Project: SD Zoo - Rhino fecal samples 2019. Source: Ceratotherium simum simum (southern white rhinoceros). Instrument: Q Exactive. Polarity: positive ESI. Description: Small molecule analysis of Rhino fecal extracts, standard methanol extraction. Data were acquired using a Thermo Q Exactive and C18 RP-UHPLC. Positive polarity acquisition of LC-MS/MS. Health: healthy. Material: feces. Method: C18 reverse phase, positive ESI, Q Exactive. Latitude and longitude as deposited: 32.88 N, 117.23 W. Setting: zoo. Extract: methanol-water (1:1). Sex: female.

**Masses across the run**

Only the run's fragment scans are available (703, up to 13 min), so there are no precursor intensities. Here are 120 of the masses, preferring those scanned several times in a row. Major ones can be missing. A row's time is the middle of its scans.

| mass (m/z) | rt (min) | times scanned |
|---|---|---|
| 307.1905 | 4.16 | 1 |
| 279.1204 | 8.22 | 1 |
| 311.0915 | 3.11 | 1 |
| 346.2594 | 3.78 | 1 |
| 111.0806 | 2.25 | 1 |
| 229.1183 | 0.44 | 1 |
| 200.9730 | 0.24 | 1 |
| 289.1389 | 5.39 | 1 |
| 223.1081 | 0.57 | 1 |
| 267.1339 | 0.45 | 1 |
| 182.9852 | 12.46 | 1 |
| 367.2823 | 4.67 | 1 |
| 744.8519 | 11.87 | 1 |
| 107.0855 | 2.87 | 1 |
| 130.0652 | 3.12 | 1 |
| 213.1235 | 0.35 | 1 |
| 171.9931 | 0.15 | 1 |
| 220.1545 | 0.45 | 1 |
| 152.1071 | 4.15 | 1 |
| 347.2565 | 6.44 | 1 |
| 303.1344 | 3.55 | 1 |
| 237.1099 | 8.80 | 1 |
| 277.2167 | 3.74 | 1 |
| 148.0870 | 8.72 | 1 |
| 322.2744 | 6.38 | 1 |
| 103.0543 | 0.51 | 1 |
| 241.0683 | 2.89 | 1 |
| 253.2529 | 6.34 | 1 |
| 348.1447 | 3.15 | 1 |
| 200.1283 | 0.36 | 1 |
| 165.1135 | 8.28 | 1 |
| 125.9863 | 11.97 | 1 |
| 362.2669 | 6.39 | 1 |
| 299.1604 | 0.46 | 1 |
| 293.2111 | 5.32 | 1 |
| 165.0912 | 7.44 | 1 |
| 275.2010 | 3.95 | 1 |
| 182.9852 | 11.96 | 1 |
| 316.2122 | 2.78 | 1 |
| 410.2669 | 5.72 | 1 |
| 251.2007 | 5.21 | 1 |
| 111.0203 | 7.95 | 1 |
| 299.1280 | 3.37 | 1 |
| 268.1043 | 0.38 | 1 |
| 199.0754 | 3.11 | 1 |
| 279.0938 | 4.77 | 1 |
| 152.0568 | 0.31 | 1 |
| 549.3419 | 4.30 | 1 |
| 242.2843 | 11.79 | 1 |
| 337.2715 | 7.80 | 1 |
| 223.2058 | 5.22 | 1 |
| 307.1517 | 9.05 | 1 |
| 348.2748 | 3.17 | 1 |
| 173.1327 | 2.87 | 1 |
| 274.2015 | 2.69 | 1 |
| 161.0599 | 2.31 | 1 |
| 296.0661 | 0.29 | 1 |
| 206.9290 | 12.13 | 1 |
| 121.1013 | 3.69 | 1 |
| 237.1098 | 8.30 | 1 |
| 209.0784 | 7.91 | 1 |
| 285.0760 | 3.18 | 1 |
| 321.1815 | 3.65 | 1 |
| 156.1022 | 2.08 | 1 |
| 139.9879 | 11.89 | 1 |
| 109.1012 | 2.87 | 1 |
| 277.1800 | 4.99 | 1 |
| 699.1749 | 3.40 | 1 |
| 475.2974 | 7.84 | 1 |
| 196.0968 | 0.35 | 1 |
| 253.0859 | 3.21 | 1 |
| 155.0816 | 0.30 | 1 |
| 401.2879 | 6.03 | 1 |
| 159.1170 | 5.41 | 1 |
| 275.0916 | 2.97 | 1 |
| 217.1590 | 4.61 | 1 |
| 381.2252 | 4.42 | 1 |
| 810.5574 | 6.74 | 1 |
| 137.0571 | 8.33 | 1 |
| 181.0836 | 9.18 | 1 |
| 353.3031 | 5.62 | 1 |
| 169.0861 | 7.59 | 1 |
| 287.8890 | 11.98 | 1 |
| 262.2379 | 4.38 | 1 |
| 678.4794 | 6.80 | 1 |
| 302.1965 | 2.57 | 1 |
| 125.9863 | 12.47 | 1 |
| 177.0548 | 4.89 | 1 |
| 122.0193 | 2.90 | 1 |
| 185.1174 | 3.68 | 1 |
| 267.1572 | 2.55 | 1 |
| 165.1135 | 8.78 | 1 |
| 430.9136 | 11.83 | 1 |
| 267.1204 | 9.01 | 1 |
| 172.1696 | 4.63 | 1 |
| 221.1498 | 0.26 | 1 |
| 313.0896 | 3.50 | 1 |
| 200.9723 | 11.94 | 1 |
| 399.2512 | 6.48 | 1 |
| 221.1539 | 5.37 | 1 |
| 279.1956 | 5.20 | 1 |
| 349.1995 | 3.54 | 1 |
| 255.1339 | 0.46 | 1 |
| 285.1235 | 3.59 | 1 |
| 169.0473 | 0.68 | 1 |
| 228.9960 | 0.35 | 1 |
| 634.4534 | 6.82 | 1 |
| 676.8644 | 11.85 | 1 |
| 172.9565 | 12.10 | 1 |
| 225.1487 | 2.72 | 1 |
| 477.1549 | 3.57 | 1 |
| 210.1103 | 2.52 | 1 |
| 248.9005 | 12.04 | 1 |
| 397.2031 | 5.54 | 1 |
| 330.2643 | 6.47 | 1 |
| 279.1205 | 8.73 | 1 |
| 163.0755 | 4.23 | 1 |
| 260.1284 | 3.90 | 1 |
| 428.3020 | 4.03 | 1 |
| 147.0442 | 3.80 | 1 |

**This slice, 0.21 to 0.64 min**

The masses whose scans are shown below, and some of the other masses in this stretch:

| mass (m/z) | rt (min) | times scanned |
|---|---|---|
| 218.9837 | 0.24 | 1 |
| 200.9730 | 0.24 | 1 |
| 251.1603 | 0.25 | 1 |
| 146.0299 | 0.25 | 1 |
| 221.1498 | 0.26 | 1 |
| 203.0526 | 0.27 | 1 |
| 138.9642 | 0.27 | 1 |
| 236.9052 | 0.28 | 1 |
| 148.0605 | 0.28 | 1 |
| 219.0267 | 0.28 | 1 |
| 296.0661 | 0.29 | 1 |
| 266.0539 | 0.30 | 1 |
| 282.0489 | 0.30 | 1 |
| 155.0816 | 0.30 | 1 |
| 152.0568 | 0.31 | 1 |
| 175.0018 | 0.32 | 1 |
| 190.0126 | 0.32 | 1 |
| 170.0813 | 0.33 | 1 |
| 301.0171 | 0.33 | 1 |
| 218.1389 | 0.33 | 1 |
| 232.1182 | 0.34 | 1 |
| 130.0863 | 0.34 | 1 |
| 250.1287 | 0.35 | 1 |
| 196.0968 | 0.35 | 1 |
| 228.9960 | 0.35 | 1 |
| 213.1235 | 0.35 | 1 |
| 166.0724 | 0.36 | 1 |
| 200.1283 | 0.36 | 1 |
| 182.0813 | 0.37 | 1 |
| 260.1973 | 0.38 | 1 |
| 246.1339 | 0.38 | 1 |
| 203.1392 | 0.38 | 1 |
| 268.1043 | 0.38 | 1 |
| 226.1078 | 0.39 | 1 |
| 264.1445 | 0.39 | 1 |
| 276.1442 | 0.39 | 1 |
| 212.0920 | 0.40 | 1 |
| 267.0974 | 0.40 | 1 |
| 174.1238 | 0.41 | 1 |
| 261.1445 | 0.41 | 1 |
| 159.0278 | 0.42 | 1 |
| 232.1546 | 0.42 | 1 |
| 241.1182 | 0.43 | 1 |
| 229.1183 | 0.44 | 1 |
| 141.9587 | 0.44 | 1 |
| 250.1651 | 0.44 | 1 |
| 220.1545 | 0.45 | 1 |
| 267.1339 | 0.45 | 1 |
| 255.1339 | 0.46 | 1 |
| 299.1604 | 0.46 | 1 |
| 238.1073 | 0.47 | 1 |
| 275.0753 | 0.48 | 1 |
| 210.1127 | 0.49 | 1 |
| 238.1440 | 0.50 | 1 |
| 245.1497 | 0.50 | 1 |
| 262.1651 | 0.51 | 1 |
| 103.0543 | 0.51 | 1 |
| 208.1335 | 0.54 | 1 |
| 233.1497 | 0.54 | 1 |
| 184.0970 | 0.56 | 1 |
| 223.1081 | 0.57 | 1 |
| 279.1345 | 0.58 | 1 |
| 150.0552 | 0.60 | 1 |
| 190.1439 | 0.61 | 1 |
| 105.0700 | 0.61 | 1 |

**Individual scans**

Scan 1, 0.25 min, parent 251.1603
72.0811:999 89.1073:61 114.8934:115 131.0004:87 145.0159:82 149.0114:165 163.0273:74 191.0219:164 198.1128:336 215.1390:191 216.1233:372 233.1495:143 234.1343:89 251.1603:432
C10H23N2O5+; most likely C10H22N2O5 as [M+H]+. No structure assigned. Estimated probability 0.96.
Peaks: 251.1603 = C10H23N2O5+ precursor; 234.1343 = C10H20NO5+ loss of NH3; 233.1495 = C10H21N2O4+ loss of H2O; 216.1233 = C10H18NO4+ loss of H2O + NH3; 215.1390 = C10H19N2O3+ loss of 2 H2O; 198.1128 = C10H16NO3+ loss of 2 H2O + NH3; 89.1073 = C4H13N2+; 72.0811 = C4H10N+
Chance of each structure for C10H22N2O5 [M+H]+: NCCCCNCC(=O)C(O)C(O)C(O)CO (in silico) (5%); NCCCCNC1C(O)OC(CO)C(O)C1O (in silico) (4%); NCCCCNCC1(O)OC(CO)C(O)C1O (in silico) (4%); NCCCCNC(C=O)C(O)C(O)C(O)CO (in silico) (3%); none of these (84%)

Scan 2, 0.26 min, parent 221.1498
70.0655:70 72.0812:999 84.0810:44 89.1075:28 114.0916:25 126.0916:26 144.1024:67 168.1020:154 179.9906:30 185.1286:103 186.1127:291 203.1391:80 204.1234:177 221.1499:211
The ion is C9H21N2O4+. Estimated probability 0.99.
Peaks: 221.1499 = C9H21N2O4+ precursor; 204.1234 = C9H18NO4+ loss of NH3; 203.1391 = C9H19N2O3+ loss of H2O; 186.1127 = C9H16NO3+ loss of H2O + NH3; 185.1286 = C9H17N2O2+ loss of 2 H2O; 168.1020 = C9H14NO2+ loss of 2 H2O + NH3; 144.1024 = C7H14NO2+ loss of C2H7NO2; 84.0810 = C5H10N+; 72.0812 = C4H10N+; 70.0655 = C4H8N+

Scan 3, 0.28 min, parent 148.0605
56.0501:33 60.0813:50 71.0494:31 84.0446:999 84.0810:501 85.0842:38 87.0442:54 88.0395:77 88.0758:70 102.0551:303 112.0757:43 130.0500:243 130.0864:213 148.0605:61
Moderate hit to glutamic acid, C(CC(=O)O)C(N)C(=O)O; C5H9NO4 as [M+H]+. The formula is firmer than the structure.
Peaks: 148.0605 = C5H10NO4+ precursor; 130.0500 = C5H8NO3+ loss of H2O; 102.0551 = C4H8NO2+ loss of CH2O2; 84.0446 = C4H6NO+ loss of CH2O2 + H2O; 56.0501 = C3H6N+ loss of C2H4O4

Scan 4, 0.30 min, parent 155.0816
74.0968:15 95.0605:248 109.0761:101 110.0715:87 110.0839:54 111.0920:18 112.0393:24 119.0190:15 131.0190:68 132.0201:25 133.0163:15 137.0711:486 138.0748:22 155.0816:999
C7H11N2O2+; most likely C7H10N2O2 as [M+H]+. No structure assigned. Estimated probability 0.98.
Peaks: 155.0816 = C7H11N2O2+ precursor; 137.0711 = C7H9N2O+ loss of H2O; 112.0393 = C5H6NO2+ loss of C2H5N; 109.0761 = C6H9N2+ loss of CH2O2; 95.0605 = C5H7N2+ loss of C2H4O2
Chance of each structure for C7H10N2O2 [M+H]+: 3-(1-methylimidazol-4-yl)propanoic acid, Cn1cnc(CCC(=O)O)c1 (10%); none of these (90%)

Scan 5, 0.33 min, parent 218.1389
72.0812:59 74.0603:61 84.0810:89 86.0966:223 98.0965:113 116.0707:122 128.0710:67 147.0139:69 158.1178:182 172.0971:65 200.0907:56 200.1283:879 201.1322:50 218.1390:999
The ion is C10H20NO4+. Estimated probability 1.00.
Peaks: 218.1390 = C10H20NO4+ precursor; 200.1283 = C10H18NO3+ loss of H2O; 172.0971 = C8H14NO3+ loss of C2H6O; 158.1178 = C8H16NO2+ loss of C2H4O2; 128.0710 = C6H10NO2+ loss of C4H10O2; 116.0707 = C5H10NO2+; 98.0965 = C6H12N+; 86.0966 = C5H12N+; 84.0810 = C5H10N+; 74.0603 = C3H8NO+; 72.0812 = C4H10N+

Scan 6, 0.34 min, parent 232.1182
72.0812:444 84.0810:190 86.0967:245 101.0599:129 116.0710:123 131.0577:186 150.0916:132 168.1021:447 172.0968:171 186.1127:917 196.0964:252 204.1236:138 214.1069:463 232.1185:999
The ion is C10H18NO5+. Estimated probability 0.99.
Peaks: 232.1185 = C10H18NO5+ precursor; 214.1069 = C10H16NO4+ loss of H2O; 204.1236 = C9H18NO4+ loss of CO; 196.0964 = C10H14NO3+ loss of 2 H2O; 186.1127 = C9H16NO3+ loss of CH2O2; 172.0968 = C8H14NO3+ loss of C2H4O2; 168.1021 = C9H14NO2+ loss of CH2O2 + H2O; 150.0916 = C9H12NO+; 116.0710 = C5H10NO2+; 101.0599 = C5H9O2+; 86.0967 = C5H12N+; 84.0810 = C5H10N+; 72.0812 = C4H10N+

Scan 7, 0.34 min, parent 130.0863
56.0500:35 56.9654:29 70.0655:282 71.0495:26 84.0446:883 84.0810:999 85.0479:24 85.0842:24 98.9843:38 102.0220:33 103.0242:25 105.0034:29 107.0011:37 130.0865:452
The ion is C6H12NO2+. Estimated probability 1.00. Class: Carboxylic acids and derivatives.
Peaks: 130.0865 = C6H12NO2+ precursor; 84.0810 = C5H10N+ loss of CH2O2; 84.0446 = C4H6NO+ loss of C2H6O; 70.0655 = C4H8N+ loss of C2H4O2

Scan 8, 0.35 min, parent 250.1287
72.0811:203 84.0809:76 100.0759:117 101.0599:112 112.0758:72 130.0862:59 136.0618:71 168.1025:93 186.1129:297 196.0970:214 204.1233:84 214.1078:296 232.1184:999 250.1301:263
C10H20NO6+; most likely C10H19NO6 as [M+H]+. No structure assigned. Estimated probability 0.93.
Peaks: 250.1301 = C10H20NO6+ precursor; 232.1184 = C10H18NO5+ loss of H2O; 214.1078 = C10H16NO4+ loss of 2 H2O; 204.1233 = C9H18NO4+ loss of CH2O2; 196.0970 = C10H14NO3+ loss of 3 H2O; 186.1129 = C9H16NO3+ loss of CH2O2 + H2O; 168.1025 = C9H14NO2+; 130.0862 = C6H12NO2+; 112.0758 = C6H10NO+; 101.0599 = C5H9O2+; 100.0759 = C5H10NO+; 84.0809 = C5H10N+; 72.0811 = C4H10N+
Chance of each structure for C10H19NO6 [M+H]+: CC(C)C(NCC1(O)OCC(O)C1O)C(=O)O (in silico) (12%); CC(C)C(NCC(=O)C(O)C(O)CO)C(=O)O (8%); none of these (80%)

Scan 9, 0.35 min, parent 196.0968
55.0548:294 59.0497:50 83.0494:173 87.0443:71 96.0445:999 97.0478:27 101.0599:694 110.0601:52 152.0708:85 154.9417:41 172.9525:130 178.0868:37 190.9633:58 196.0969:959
The ion is C10H14NO3+. Estimated probability 0.99.
Peaks: 196.0969 = C10H14NO3+ precursor; 152.0708 = C8H10NO2+ loss of C2H4O; 110.0601 = C6H8NO+ loss of C4H6O2; 101.0599 = C5H9O2+ loss of C5H5NO; 96.0445 = C5H6NO+; 87.0443 = C4H7O2+; 83.0494 = C5H7O+; 59.0497 = C3H7O+; 55.0548 = C4H7+

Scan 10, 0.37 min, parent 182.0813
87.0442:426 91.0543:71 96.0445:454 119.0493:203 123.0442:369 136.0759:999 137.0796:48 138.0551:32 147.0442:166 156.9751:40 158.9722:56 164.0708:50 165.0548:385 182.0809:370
Formula C9H11NO3, ion [M+H]+. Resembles Tyrosine (NC(Cc1ccc(O)cc1)C(=O)O) but not peak for peak; possibly an isomer.
Peaks: 182.0809 = C9H12NO3+ precursor; 165.0548 = C9H9O3+ loss of NH3; 147.0442 = C9H7O2+ loss of H2O + NH3; 136.0759 = C8H10NO+ loss of CH2O2; 123.0442 = C7H7O2+ loss of C2H5NO; 119.0493 = C8H7O+ loss of CH5NO2; 91.0543 = C7H7+ loss of C2H5NO3

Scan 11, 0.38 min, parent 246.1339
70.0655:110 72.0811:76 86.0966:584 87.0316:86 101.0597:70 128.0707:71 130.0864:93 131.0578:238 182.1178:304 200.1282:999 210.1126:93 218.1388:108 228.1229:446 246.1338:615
The ion is C11H20NO5+. Estimated probability 1.00. Class: Carboxylic acids and derivatives.
Peaks: 246.1338 = C11H20NO5+ precursor; 228.1229 = C11H18NO4+ loss of H2O; 218.1388 = C10H20NO4+ loss of CO; 210.1126 = C11H16NO3+ loss of 2 H2O; 200.1282 = C10H18NO3+ loss of CH2O2; 182.1178 = C10H16NO2+ loss of CH2O2 + H2O; 130.0864 = C6H12NO2+; 128.0707 = C6H10NO2+; 101.0597 = C5H9O2+; 86.0966 = C5H12N+; 72.0811 = C4H10N+; 70.0655 = C4H8N+

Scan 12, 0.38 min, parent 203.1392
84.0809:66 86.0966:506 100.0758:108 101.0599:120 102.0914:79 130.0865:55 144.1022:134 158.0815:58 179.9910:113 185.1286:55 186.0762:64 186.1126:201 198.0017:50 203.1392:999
The ion is C9H19N2O3+. Estimated probability 0.99.
Peaks: 203.1392 = C9H19N2O3+ precursor; 186.1126 = C9H16NO3+ loss of NH3; 185.1286 = C9H17N2O2+ loss of H2O; 158.0815 = C7H12NO3+ loss of C2H7N; 144.1022 = C7H14NO2+ loss of C2H5NO; 130.0865 = C6H12NO2+ loss of C3H7NO; 102.0914 = C5H12NO+; 101.0599 = C5H9O2+; 100.0758 = C5H10NO+; 86.0966 = C5H12N+; 84.0809 = C5H10N+

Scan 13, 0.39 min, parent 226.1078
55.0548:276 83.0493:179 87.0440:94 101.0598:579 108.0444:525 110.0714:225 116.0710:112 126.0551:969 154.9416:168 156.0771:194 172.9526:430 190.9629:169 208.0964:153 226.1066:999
The ion is C11H16NO4+. Estimated probability 0.99.
Peaks: 226.1066 = C11H16NO4+ precursor; 208.0964 = C11H14NO3+ loss of H2O; 126.0551 = C6H8NO2+; 116.0710 = C5H10NO2+; 108.0444 = C6H6NO+; 101.0598 = C5H9O2+; 87.0440 = C4H7O2+; 83.0493 = C5H7O+; 55.0548 = C4H7+
Chance of each structure for C11H15NO4 [M+H]+: 5-(3-hydroxy-2-methyl-4-oxo-1-pyridinyl)pentanoic acid, Cc1c(O)c(=O)ccn1CCCCC(=O)O (18%); none of these (82%)

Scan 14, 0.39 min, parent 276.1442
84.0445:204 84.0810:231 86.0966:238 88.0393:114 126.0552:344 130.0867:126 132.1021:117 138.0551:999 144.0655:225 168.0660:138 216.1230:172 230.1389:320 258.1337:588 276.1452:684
The ion is C12H22NO6+. Estimated probability 1.00. Class: Carboxylic acids and derivatives.
Peaks: 276.1452 = C12H22NO6+ precursor; 258.1337 = C12H20NO5+ loss of H2O; 230.1389 = C11H20NO4+ loss of CH2O2; 216.1230 = C10H18NO4+ loss of C2H4O2; 144.0655 = C6H10NO3+; 138.0551 = C7H8NO2+; 132.1021 = C6H14NO2+; 130.0867 = C6H12NO2+; 126.0552 = C6H8NO2+; 88.0393 = C3H6NO2+; 86.0966 = C5H12N+; 84.0810 = C5H10N+; 84.0445 = C4H6NO+
Chance of each structure for C12H23NO7 [M+H-H2O]+: CC(C)CC(NC(C=O)C(O)C(O)C(O)CO)C(=O)O (25%); CC(C)CC(NCC(=O)C(O)C(O)C(O)CO)C(=O)O (6%); none of these (69%)

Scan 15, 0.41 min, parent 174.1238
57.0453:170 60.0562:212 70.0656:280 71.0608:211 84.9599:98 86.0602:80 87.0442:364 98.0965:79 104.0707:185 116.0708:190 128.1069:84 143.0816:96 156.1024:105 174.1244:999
C7H16N3O2+; most likely C7H15N3O2 as [M+H]+. No structure assigned. Estimated probability 0.91.
Peaks: 174.1244 = C7H16N3O2+ precursor; 143.0816 = C6H11N2O2+ loss of CH5N; 116.0708 = C5H10NO2+ loss of C2H6N2; 104.0707 = C4H10NO2+ loss of C3H6N2; 98.0965 = C6H12N+ loss of CH4N2O2; 87.0442 = C4H7O2+ loss of C3H9N3; 86.0602 = C4H8NO+ loss of C3H8N2O; 71.0608 = C3H7N2+; 70.0656 = C4H8N+; 57.0453 = C2H5N2+
Chance of each structure for C7H15N3O2 [M+H]+: CN=C(NC)NCCCC(=O)O (in silico) (21%); none of these (79%)

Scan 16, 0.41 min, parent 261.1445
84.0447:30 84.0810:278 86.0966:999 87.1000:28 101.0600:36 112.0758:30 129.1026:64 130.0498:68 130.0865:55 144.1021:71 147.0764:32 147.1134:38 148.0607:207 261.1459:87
C11H21N2O5+; most likely C11H20N2O5 as [M+H]+. No structure assigned. Estimated probability 0.99. Class: Carboxylic acids and derivatives.
Peaks: 261.1459 = C11H21N2O5+ precursor; 148.0607 = C5H10NO4+; 144.1021 = C7H14NO2+; 130.0865 = C6H12NO2+; 130.0498 = C5H8NO3+; 129.1026 = C6H13N2O+; 86.0966 = C5H12N+; 84.0810 = C5H10N+
Chance of each structure for C11H20N2O5 [M+H]+: Leu-Glu, CC(C)CC(N)C(=O)NC(CCC(=O)O)C(=O)O (11%); Isoleucylglutamate, CCC(C)C(N)C(=O)NC(CCC(=O)O)C(=O)O (5%); none of these (84%)

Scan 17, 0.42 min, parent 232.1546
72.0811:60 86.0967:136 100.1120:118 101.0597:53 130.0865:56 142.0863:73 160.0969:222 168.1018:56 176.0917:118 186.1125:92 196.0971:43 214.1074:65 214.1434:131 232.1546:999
The ion is C11H22NO4+. Estimated probability 0.99.
Peaks: 232.1546 = C11H22NO4+ precursor; 214.1434 = C11H20NO3+ loss of H2O; 186.1125 = C9H16NO3+ loss of C2H6O; 176.0917 = C7H14NO4+ loss of C4H8; 168.1018 = C9H14NO2+; 160.0969 = C7H14NO3+ loss of C4H8O; 142.0863 = C7H12NO2+ loss of C4H10O2; 130.0865 = C6H12NO2+; 101.0597 = C5H9O2+; 100.1120 = C6H14N+; 86.0967 = C5H12N+; 72.0811 = C4H10N+

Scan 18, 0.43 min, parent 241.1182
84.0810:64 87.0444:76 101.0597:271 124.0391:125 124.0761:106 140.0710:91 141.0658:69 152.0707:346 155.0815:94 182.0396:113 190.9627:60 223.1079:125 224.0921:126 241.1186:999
The ion is C11H17N2O4+. Estimated probability 0.91.
Peaks: 241.1186 = C11H17N2O4+ precursor; 224.0921 = C11H14NO4+ loss of NH3; 223.1079 = C11H15N2O3+ loss of H2O; 155.0815 = C7H11N2O2+ loss of C4H6O2; 152.0707 = C8H10NO2+ loss of C3H7NO2; 141.0658 = C6H9N2O2+; 140.0710 = C7H10NO2+; 124.0761 = C7H10NO+; 124.0391 = C6H6NO2+; 101.0597 = C5H9O2+; 87.0444 = C4H7O2+; 84.0810 = C5H10N+

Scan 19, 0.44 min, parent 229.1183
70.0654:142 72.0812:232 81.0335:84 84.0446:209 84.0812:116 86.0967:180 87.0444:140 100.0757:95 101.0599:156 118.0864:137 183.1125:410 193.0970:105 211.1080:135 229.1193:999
C10H17N2O4+; most likely C10H16N2O4 as [M+H]+. No structure assigned. Estimated probability 0.82.
Peaks: 229.1193 = C10H17N2O4+ precursor; 211.1080 = C10H15N2O3+ loss of H2O; 193.0970 = C10H13N2O2+ loss of 2 H2O; 183.1125 = C9H15N2O2+ loss of CH2O2; 118.0864 = C5H12NO2+; 101.0599 = C5H9O2+; 100.0757 = C5H10NO+; 87.0444 = C4H7O2+; 86.0967 = C5H12N+; 84.0812 = C5H10N+; 84.0446 = C4H6NO+; 81.0335 = C5H5O+; 72.0812 = C4H10N+; 70.0654 = C4H8N+

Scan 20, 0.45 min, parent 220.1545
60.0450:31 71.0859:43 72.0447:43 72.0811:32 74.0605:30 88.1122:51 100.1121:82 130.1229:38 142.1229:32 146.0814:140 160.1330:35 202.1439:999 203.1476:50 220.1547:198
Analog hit: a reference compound | CCCC(C)NC(C=O)C(O)C(O)C(O)CO | [M+H]+ | delta -30.0106 | -CH2O. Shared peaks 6, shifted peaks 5. Likely C10H21NO4, observed as [M+H]+. The link is tentative.
Peaks: 220.1547 = C10H22NO4+ precursor; 202.1439 = C10H20NO3+ loss of H2O; 142.1229 = C8H16NO+ loss of C2H6O3; 130.1229 = C7H16NO+ loss of C3H6O3; 100.1121 = C6H14N+; 72.0447 = C3H6NO+; 71.0859 = C5H11+; 60.0450 = C2H6NO+

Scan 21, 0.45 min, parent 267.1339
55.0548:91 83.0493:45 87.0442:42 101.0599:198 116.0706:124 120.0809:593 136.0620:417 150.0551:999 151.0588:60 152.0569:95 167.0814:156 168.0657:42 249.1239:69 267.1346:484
The ion is C13H19N2O4+. Another ion of the same compound would help confirm this. Estimated probability 0.95.
Peaks: 267.1346 = C13H19N2O4+ precursor; 249.1239 = C13H17N2O3+ loss of H2O; 168.0657 = C8H10NO3+ loss of C5H9NO; 167.0814 = C8H11N2O2+; 150.0551 = C8H8NO2+; 120.0809 = C8H10N+; 116.0706 = C5H10NO2+; 101.0599 = C5H9O2+; 87.0442 = C4H7O2+; 83.0493 = C5H7O+; 55.0548 = C4H7+

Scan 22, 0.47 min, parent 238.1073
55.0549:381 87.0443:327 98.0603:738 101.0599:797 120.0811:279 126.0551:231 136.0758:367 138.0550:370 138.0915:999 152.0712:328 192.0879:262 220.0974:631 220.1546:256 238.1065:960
Tentative composition C12H16NO4+. Estimated probability 0.83.
Peaks: 238.1065 = C12H16NO4+ precursor; 220.0974 = C12H14NO3+ loss of H2O; 152.0712 = C8H10NO2+ loss of C4H6O2; 138.0915 = C8H12NO+; 138.0550 = C7H8NO2+; 136.0758 = C8H10NO+; 126.0551 = C6H8NO2+; 120.0811 = C8H10N+; 101.0599 = C5H9O2+; 98.0603 = C5H8NO+; 87.0443 = C4H7O2+; 55.0549 = C4H7+
Chance of each structure for C12H15NO4 [M+H]+: 4-(4-ethoxyanilino)-4-oxobutanoic acid, CCOc1ccc(NC(=O)CCC(=O)O)cc1 (13%); none of these (87%)

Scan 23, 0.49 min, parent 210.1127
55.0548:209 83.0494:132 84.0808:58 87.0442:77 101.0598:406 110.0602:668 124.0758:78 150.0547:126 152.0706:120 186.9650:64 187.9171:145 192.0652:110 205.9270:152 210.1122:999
The ion is C11H16NO3+. Estimated probability 0.99.
Peaks: 210.1122 = C11H16NO3+ precursor; 152.0706 = C8H10NO2+ loss of C3H6O; 150.0547 = C8H8NO2+ loss of C3H8O; 124.0758 = C7H10NO+ loss of C4H6O2; 110.0602 = C6H8NO+; 101.0598 = C5H9O2+; 87.0442 = C4H7O2+; 84.0808 = C5H10N+; 83.0494 = C5H7O+; 55.0548 = C4H7+
Chance of each structure for C11H15NO3 [M+H]+: 5-(4-methyl-2-oxo-1-pyridinyl)pentanoic acid, Cc1ccn(CCCCC(=O)O)c(=O)c1 (6%); 5-(3-methyl-2-oxo-1-pyridinyl)pentanoic acid, Cc1cccn(CCCCC(=O)O)c1=O (4%); none of these (90%)

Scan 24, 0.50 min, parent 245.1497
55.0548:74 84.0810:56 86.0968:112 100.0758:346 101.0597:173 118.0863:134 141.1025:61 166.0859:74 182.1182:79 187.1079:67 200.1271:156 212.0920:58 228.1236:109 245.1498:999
The ion is C11H21N2O4+. Estimated probability 1.00.
Peaks: 245.1498 = C11H21N2O4+ precursor; 228.1236 = C11H18NO4+ loss of NH3; 187.1079 = C8H15N2O3+ loss of C3H6O; 182.1182 = C10H16NO2+ loss of CH5NO2; 166.0859 = C9H12NO2+; 141.1025 = C7H13N2O+; 118.0863 = C5H12NO2+; 101.0597 = C5H9O2+; 100.0758 = C5H10NO+; 86.0968 = C5H12N+; 84.0810 = C5H10N+; 55.0548 = C4H7+

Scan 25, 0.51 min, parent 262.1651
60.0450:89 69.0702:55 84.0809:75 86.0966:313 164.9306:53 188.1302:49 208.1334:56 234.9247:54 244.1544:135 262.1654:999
C12H24NO5+; most likely C12H23NO5 as [M+H]+. No structure assigned. Estimated probability 0.74.
Peaks: 262.1654 = C12H24NO5+ precursor; 244.1544 = C12H22NO4+ loss of H2O; 208.1334 = C12H18NO2+ loss of 3 H2O; 86.0966 = C5H12N+; 84.0809 = C5H10N+; 69.0702 = C5H9+; 60.0450 = C2H6NO+

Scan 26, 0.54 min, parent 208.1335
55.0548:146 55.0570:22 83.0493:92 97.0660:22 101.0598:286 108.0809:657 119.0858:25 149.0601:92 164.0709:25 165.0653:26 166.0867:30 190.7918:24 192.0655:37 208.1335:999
The ion is C12H18NO2+. Estimated probability 1.00.
Peaks: 208.1335 = C12H18NO2+ precursor; 166.0867 = C9H12NO2+ loss of C3H6; 149.0601 = C9H9O2+ loss of C3H9N; 108.0809 = C7H10N+; 101.0598 = C5H9O2+; 83.0493 = C5H7O+; 55.0548 = C4H7+

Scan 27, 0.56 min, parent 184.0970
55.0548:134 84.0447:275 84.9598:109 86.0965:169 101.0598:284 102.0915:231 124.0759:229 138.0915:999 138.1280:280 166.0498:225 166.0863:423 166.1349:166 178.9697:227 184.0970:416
The ion is C9H14NO3+. Estimated probability 1.00.
Peaks: 184.0970 = C9H14NO3+ precursor; 166.0863 = C9H12NO2+ loss of H2O; 138.0915 = C8H12NO+ loss of CH2O2; 124.0759 = C7H10NO+ loss of C2H4O2; 102.0915 = C5H12NO+ loss of C4H2O2; 101.0598 = C5H9O2+ loss of C4H5NO; 86.0965 = C5H12N+ loss of C4H2O3; 84.0447 = C4H6NO+; 55.0548 = C4H7+

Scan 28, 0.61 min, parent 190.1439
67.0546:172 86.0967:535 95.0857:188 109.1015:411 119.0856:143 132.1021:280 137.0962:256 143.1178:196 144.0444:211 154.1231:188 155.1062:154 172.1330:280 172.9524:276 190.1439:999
The ion is C9H20NO3+. Estimated probability 1.00.
Peaks: 190.1439 = C9H20NO3+ precursor; 172.1330 = C9H18NO2+ loss of H2O; 155.1062 = C9H15O2+ loss of H2O + NH3; 154.1231 = C9H16NO+ loss of 2 H2O; 137.0962 = C9H13O+ loss of 2 H2O + NH3; 132.1021 = C6H14NO2+ loss of C3H6O; 119.0856 = C9H11+; 109.1015 = C8H13+; 95.0857 = C7H11+; 86.0967 = C5H12N+; 67.0546 = C5H7+

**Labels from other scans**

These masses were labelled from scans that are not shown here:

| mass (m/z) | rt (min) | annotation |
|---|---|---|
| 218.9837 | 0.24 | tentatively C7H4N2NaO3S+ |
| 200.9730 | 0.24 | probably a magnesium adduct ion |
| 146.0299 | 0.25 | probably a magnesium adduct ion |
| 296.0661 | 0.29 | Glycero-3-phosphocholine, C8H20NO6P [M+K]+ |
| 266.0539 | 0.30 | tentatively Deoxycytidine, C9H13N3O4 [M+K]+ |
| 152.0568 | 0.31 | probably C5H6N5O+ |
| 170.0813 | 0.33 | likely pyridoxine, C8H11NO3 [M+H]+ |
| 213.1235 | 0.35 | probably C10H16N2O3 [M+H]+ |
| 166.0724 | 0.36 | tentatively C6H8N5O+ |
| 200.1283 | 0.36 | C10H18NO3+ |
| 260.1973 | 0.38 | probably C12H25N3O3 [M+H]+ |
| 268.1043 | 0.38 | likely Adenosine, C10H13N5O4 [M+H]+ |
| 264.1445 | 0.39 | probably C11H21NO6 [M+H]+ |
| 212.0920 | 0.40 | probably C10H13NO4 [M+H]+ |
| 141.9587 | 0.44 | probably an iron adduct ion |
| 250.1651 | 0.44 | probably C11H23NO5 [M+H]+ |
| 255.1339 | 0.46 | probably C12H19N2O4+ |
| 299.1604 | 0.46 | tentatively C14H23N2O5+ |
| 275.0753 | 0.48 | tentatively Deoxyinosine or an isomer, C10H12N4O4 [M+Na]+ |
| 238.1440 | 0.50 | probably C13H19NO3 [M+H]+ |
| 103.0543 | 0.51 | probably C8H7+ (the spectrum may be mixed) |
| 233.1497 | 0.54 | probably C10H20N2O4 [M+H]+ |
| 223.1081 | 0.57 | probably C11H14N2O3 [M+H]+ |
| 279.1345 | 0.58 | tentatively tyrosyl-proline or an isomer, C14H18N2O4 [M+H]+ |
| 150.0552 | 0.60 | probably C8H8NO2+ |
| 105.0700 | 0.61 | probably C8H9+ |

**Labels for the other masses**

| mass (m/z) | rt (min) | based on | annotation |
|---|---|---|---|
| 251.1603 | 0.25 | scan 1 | probably C10H22N2O5 [M+H]+ |
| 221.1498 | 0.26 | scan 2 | C9H21N2O4+ |
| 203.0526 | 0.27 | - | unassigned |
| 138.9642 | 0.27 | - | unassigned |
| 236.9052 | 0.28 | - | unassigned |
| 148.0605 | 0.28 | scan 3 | tentatively glutamic acid or an isomer, C5H9NO4 [M+H]+ |
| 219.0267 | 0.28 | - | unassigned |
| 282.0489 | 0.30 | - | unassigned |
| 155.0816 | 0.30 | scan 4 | probably C7H10N2O2 [M+H]+ |
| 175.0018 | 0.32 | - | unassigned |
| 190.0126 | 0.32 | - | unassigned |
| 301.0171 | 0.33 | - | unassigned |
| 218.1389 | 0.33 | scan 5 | C10H20NO4+ |
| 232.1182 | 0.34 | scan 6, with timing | probably [M+H-H2O]+ of the molecule that gives 250.1287 (C10H19NO6) |
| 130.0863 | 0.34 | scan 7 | C6H12NO2+ |
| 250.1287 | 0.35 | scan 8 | probably C10H19NO6 [M+H]+ |
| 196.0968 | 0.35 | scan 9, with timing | probably [M+H-NH3]+ of the molecule that gives 213.1235 (C10H16N2O3) |
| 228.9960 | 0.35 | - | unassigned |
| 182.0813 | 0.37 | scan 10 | tentatively Tyrosine or an isomer, C9H11NO3 [M+H]+ |
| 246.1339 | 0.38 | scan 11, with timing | probably [M+H-H2O]+ of the molecule that gives 264.1445 (C11H21NO6) |
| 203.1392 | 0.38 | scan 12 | C9H19N2O3+ |
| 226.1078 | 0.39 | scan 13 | C11H16NO4+ |
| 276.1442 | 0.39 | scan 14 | C12H22NO6+ |
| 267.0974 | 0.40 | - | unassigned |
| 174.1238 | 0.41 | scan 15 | probably C7H15N3O2 [M+H]+ |
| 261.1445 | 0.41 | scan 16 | probably C11H20N2O5 [M+H]+ |
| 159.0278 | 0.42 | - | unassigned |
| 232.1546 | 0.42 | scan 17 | C11H22NO4+ |
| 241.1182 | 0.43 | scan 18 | C11H17N2O4+ |
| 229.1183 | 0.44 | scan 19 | probably C10H16N2O4 [M+H]+ |
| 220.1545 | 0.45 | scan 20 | probably C10H21NO4 [M+H]+ |
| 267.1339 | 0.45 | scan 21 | probably C13H19N2O4+ |
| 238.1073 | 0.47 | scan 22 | tentatively C12H16NO4+ |
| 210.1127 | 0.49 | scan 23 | C11H16NO3+ |
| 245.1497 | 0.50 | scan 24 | C11H21N2O4+ |
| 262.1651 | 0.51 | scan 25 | probably C12H23NO5 [M+H]+ |
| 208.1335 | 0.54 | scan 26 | C12H18NO2+ |
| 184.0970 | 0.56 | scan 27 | C9H14NO3+ |
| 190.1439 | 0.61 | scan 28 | C9H20NO3+ |

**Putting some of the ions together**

- At 0.35 min, 2 masses probably come from one molecule, C10H19NO6: 250.1287 [M+H]+ and 232.1182 [M+H-H2O]+.
- At 0.35 min, 2 masses probably come from one molecule, C10H16N2O3: 213.1235 [M+H]+ and 196.0968 [M+H-NH3]+.
- At 0.39 min, 2 masses probably come from one molecule, C11H21NO6: 264.1445 [M+H]+ and 246.1339 [M+H-H2O]+.